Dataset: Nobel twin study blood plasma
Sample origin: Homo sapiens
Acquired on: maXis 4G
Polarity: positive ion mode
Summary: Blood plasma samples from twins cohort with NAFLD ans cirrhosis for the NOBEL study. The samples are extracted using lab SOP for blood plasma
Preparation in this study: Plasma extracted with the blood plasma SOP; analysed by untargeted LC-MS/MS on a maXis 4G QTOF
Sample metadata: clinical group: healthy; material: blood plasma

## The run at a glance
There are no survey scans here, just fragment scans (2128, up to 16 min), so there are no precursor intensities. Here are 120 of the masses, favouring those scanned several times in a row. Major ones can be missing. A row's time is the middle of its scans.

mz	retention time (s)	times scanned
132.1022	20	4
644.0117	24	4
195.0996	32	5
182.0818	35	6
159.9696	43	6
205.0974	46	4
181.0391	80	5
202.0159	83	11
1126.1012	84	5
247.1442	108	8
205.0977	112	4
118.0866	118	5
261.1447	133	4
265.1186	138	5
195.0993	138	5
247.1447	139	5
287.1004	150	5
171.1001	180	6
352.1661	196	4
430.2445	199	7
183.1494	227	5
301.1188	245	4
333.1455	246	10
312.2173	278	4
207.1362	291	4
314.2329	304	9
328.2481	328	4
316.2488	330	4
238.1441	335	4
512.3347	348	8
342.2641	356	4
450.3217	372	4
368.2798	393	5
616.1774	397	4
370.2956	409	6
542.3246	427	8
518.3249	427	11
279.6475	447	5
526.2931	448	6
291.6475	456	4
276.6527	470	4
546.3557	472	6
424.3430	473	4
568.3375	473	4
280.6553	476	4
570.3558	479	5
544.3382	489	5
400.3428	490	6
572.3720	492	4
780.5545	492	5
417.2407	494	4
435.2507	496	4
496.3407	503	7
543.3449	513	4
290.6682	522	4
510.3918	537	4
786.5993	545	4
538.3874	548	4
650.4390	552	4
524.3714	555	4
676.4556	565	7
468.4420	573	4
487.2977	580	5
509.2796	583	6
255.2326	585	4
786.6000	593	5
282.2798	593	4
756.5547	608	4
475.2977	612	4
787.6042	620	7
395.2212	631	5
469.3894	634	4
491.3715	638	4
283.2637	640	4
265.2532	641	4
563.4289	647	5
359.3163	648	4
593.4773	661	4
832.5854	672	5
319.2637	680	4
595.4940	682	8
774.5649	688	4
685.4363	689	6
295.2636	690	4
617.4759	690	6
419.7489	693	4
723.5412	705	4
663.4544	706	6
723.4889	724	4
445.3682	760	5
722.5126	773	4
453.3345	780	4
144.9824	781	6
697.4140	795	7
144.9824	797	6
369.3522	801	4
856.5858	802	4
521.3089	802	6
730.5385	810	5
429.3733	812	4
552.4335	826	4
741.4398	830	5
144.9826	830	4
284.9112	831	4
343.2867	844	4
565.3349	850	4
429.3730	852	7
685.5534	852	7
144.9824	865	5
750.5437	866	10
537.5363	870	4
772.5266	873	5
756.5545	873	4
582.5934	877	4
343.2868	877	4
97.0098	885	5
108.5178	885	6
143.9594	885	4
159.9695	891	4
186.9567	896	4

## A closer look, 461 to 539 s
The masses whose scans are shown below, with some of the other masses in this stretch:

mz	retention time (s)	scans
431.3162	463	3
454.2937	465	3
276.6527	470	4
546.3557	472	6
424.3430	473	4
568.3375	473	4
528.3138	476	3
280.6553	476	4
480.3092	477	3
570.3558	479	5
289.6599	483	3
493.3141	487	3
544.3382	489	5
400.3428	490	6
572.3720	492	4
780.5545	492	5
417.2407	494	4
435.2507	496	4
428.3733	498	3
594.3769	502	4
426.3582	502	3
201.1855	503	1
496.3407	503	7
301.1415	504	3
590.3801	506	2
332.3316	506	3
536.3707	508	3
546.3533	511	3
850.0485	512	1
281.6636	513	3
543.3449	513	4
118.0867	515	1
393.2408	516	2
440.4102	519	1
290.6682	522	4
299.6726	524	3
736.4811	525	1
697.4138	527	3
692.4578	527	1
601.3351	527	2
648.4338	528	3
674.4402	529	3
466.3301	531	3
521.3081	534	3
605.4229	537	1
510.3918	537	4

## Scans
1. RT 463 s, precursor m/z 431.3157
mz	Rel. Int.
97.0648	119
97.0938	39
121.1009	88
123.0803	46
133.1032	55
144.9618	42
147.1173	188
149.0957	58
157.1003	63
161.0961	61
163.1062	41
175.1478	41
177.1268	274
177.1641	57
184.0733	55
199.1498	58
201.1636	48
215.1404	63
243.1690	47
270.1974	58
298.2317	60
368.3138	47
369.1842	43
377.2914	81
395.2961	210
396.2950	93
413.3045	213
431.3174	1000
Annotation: Ion formula C27H43O4+; adduct and structure open.
Peak formulas, by exact mass: 431.3174 = C27H43O4+ (precursor); 413.3045 = C27H41O3+; 395.2961 = C27H39O2+; 270.1974 = C19H26O+•; 201.1636 = C15H21+; 177.1641 = C13H21+; 177.1268 = C12H17O+; 175.1478 = C13H19+; 161.0961 = C11H13O+; 149.0957 = C10H13O+; 147.1173 = C11H15+; 123.0803 = C8H11O+; 121.1009 = C9H13+; 97.0648 = C6H9O+

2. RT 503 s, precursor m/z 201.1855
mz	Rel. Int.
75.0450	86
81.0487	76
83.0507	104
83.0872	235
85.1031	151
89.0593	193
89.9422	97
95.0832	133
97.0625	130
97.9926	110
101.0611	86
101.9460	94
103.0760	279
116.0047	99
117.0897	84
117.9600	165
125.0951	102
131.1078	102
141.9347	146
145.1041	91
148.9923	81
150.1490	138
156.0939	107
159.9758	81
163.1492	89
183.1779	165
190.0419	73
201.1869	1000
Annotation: By mass alone: 103.0760 C5H11O2+, 89.0593 C4H9O2+, 75.0450 C3H7O2+. Possible markers: 89.0593 (polyethylene glycol unit).

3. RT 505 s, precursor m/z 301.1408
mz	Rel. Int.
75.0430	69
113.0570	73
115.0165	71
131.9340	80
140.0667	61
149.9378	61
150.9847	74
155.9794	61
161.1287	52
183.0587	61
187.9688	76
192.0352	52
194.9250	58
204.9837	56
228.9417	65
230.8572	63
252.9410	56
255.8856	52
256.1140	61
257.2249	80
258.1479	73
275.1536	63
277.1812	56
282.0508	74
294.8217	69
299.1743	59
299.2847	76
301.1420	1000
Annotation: Tentative composition C16H22NaO4+. This scan alone may not settle the call.

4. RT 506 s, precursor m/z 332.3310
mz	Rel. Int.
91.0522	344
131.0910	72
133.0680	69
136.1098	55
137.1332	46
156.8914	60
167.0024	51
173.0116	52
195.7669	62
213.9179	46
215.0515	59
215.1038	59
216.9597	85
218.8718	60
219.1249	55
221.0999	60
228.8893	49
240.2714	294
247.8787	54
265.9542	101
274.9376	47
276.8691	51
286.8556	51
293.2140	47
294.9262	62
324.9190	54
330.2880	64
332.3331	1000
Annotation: Tentative composition C23H42N+.

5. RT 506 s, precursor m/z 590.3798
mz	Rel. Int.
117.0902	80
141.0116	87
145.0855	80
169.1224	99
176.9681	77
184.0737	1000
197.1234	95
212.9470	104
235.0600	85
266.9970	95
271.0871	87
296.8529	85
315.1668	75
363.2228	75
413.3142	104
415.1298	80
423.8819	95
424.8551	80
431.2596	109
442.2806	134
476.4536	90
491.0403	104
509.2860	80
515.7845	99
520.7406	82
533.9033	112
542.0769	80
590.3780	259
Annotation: Tentatively the lipid PC 22:2 (C30H56NO8P, [M+H]+). This scan alone may not settle the call.
Peak formulas, by exact mass: 590.3780 = C30H57NO8P+ (precursor); 235.0600 = C12H11O5+; 184.0737 = C5H15NO4P+; 169.1224 = C10H17O2+; 145.0855 = C7H13O3+

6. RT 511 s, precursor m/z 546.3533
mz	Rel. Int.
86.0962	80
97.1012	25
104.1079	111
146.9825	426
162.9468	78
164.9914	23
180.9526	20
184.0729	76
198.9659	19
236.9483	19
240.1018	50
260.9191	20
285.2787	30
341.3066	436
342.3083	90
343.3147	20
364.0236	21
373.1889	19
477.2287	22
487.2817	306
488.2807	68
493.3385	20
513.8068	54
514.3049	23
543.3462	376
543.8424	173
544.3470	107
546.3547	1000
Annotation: Likely the lipid LPC 18:0 (C26H54NO7P, [M+Na]+).
Peak formulas, by exact mass: 546.3547 = C26H54NNaO7P+ (precursor); 487.2817 = C23H45NaO7P+; 341.3066 = C21H41O3+; 285.2787 = C18H37O2+; 146.9825 = C2H5NaO4P+; 104.1079 = C5H14NO+; 97.1012 = C7H13+; 86.0962 = C5H12N+

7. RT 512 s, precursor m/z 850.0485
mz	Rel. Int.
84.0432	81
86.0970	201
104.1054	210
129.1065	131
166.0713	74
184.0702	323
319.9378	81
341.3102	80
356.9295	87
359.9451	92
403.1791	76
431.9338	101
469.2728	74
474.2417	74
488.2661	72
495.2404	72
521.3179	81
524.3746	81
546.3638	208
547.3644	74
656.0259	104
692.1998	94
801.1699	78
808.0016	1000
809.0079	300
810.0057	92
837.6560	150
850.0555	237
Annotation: Losses from the precursor: C3H6 to 808.0016. By mass alone: 86.0970 C5H12N+. Possible markers: 86.0970 (leucine or isoleucine immonium).

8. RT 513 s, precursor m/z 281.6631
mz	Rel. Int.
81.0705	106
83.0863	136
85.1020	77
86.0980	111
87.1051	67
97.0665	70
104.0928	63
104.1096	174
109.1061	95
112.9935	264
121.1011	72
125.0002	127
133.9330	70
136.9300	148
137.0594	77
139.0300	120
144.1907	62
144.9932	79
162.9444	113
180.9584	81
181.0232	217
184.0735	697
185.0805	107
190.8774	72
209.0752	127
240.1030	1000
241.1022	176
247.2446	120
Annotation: By mass alone: 81.0705 C6H9+.

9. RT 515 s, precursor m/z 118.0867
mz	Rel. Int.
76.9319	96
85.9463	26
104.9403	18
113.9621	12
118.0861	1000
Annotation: Tentative composition C5H12NO2+. This scan alone may not settle the call.

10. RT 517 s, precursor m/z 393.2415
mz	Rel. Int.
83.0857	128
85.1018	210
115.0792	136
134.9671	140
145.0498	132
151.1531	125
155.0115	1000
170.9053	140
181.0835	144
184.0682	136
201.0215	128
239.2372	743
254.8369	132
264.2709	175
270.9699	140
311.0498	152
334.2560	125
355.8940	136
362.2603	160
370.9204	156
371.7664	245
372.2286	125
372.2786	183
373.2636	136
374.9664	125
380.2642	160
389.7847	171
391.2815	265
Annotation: Tentative composition C19H38O6P+. This scan alone may not settle the call. Some main peaks are unassigned, so the spectrum may be mixed.

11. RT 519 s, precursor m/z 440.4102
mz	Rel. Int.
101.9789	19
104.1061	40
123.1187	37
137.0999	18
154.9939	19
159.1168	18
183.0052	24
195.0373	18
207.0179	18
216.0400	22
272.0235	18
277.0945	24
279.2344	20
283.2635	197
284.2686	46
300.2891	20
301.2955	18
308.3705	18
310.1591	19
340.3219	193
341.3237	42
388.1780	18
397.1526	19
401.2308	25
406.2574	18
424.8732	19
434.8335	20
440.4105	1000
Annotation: Tentative composition C27H54NO3+.
Peak formulas, by exact mass: 440.4105 = C27H54NO3+ (precursor); 340.3219 = C21H42NO2+; 300.2891 = C18H38NO2+; 283.2635 = C18H35O2+; 159.1168 = C12H15+

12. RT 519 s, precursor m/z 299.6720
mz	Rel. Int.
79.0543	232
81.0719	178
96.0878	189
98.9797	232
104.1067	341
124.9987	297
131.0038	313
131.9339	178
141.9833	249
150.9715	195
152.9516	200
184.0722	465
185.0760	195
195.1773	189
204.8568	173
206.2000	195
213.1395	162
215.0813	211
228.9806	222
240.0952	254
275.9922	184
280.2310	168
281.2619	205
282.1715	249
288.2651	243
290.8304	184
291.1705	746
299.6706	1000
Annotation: By mass alone: 79.0543 C6H7+.

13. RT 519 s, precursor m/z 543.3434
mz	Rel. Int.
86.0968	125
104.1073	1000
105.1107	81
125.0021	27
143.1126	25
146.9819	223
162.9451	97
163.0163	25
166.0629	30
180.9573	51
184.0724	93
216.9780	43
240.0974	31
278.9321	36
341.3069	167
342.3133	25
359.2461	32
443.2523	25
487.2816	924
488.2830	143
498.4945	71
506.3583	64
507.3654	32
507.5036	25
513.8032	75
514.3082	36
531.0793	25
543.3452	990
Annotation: Losses from the precursor: C4H8 to 487.2816. By mass alone: 104.1073 C5H14NO+, 86.0968 C5H12N+. Possible markers: 104.1073 (choline).

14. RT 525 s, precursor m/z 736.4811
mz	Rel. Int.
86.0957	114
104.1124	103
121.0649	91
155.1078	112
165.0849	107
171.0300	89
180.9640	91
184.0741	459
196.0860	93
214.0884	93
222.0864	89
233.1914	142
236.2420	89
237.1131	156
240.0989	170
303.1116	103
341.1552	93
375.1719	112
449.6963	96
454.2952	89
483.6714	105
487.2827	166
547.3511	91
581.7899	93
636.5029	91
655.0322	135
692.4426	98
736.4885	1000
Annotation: By mass alone: 155.1078 C9H15O2+, 121.0649 C8H9O+.

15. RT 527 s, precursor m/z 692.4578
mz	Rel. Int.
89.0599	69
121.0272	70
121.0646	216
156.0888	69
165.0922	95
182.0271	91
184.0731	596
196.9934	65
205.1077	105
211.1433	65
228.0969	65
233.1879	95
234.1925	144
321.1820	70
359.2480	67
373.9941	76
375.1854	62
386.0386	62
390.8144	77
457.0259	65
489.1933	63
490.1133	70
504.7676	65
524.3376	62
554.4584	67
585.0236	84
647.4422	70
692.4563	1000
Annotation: By mass alone: 89.0599 C4H9O2+.

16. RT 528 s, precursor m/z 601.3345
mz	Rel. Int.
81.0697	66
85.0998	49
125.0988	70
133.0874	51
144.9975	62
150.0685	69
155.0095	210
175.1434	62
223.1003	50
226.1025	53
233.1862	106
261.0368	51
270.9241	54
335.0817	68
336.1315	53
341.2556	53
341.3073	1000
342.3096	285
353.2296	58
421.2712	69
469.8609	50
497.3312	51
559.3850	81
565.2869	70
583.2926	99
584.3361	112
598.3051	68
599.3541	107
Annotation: Likely the lipid LPI 18:0 (C27H53O12P, [M+H]+).
Peak formulas, by exact mass: 421.2712 = C21H42O6P+; 341.3073 = C21H41O3+; 261.0368 = C6H14O9P+; 81.0697 = C6H9+

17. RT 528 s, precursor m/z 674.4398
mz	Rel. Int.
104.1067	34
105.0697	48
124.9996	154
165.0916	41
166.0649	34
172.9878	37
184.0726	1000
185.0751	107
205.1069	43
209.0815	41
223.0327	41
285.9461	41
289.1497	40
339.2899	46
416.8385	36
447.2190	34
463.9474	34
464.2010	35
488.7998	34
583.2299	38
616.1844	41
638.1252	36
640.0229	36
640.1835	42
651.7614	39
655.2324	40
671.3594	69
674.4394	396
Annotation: Tentative composition C35H65NO9P+.
Peak formulas, by exact mass: 674.4394 = C35H65NO9P+ (precursor); 339.2899 = C21H39O3+; 209.0815 = C11H13O4+; 205.1069 = C9H17O5+; 165.0916 = C10H13O2+; 124.9996 = C2H6O4P+; 105.0697 = C8H9+

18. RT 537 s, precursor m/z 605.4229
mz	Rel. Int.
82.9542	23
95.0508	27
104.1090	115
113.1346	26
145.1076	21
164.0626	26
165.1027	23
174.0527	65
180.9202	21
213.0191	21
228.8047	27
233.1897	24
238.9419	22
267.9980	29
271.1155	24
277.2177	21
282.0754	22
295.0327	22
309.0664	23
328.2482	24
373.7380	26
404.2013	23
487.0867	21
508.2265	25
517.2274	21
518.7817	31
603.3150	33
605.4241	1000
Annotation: Tentative composition C30H62NaO10+. Another ion of the same compound would help confirm this.

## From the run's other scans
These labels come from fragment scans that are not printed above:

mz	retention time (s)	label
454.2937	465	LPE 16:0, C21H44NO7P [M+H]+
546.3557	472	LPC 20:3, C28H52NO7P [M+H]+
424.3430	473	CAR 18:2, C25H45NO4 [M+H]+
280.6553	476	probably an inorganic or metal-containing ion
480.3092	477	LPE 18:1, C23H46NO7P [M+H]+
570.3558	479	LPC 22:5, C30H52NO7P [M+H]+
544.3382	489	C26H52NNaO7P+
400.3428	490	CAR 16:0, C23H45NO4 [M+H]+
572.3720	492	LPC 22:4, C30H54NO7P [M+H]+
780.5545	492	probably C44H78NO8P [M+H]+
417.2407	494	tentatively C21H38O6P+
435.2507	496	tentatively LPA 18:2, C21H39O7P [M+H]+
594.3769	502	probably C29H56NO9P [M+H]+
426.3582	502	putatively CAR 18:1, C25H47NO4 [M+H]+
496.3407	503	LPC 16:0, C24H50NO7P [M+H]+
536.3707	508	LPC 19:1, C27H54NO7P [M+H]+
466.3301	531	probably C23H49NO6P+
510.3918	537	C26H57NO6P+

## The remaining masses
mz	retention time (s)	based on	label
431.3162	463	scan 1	C27H43O4+
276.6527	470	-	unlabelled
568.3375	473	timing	probably [M+Na]+ of the molecule that gives 546.3557 (LPC 20:3)
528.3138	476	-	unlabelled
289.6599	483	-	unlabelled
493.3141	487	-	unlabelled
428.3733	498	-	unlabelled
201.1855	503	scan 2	unlabelled
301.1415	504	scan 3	tentatively C16H22NaO4+
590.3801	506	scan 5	tentatively PC 22:2, C30H56NO8P [M+H]+
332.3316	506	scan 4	tentatively C23H42N+
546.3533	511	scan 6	likely LPC 18:0, C26H54NO7P [M+Na]+
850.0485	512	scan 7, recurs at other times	unlabelled (perhaps background, or a peak's tail)
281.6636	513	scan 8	unlabelled
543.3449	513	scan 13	unlabelled
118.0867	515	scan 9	tentatively C5H12NO2+
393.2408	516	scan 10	tentatively C19H38O6P+ (the spectrum may be mixed)
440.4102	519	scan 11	tentatively C27H54NO3+
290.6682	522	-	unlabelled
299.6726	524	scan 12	unlabelled
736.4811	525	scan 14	unlabelled
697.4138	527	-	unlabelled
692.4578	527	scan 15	unlabelled
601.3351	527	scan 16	likely LPI 18:0, C27H53O12P [M+H]+
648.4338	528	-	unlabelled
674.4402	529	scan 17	tentatively C35H65NO9P+
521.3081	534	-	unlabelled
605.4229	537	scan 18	tentatively C30H62NaO10+, in a PEG-type series, so probably a contaminant

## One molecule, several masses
- At 472 s, 2 masses probably come from one molecule, LPC 20:3 (C28H52NO7P): 546.3557 [M+H]+ and 568.3375 [M+Na]+.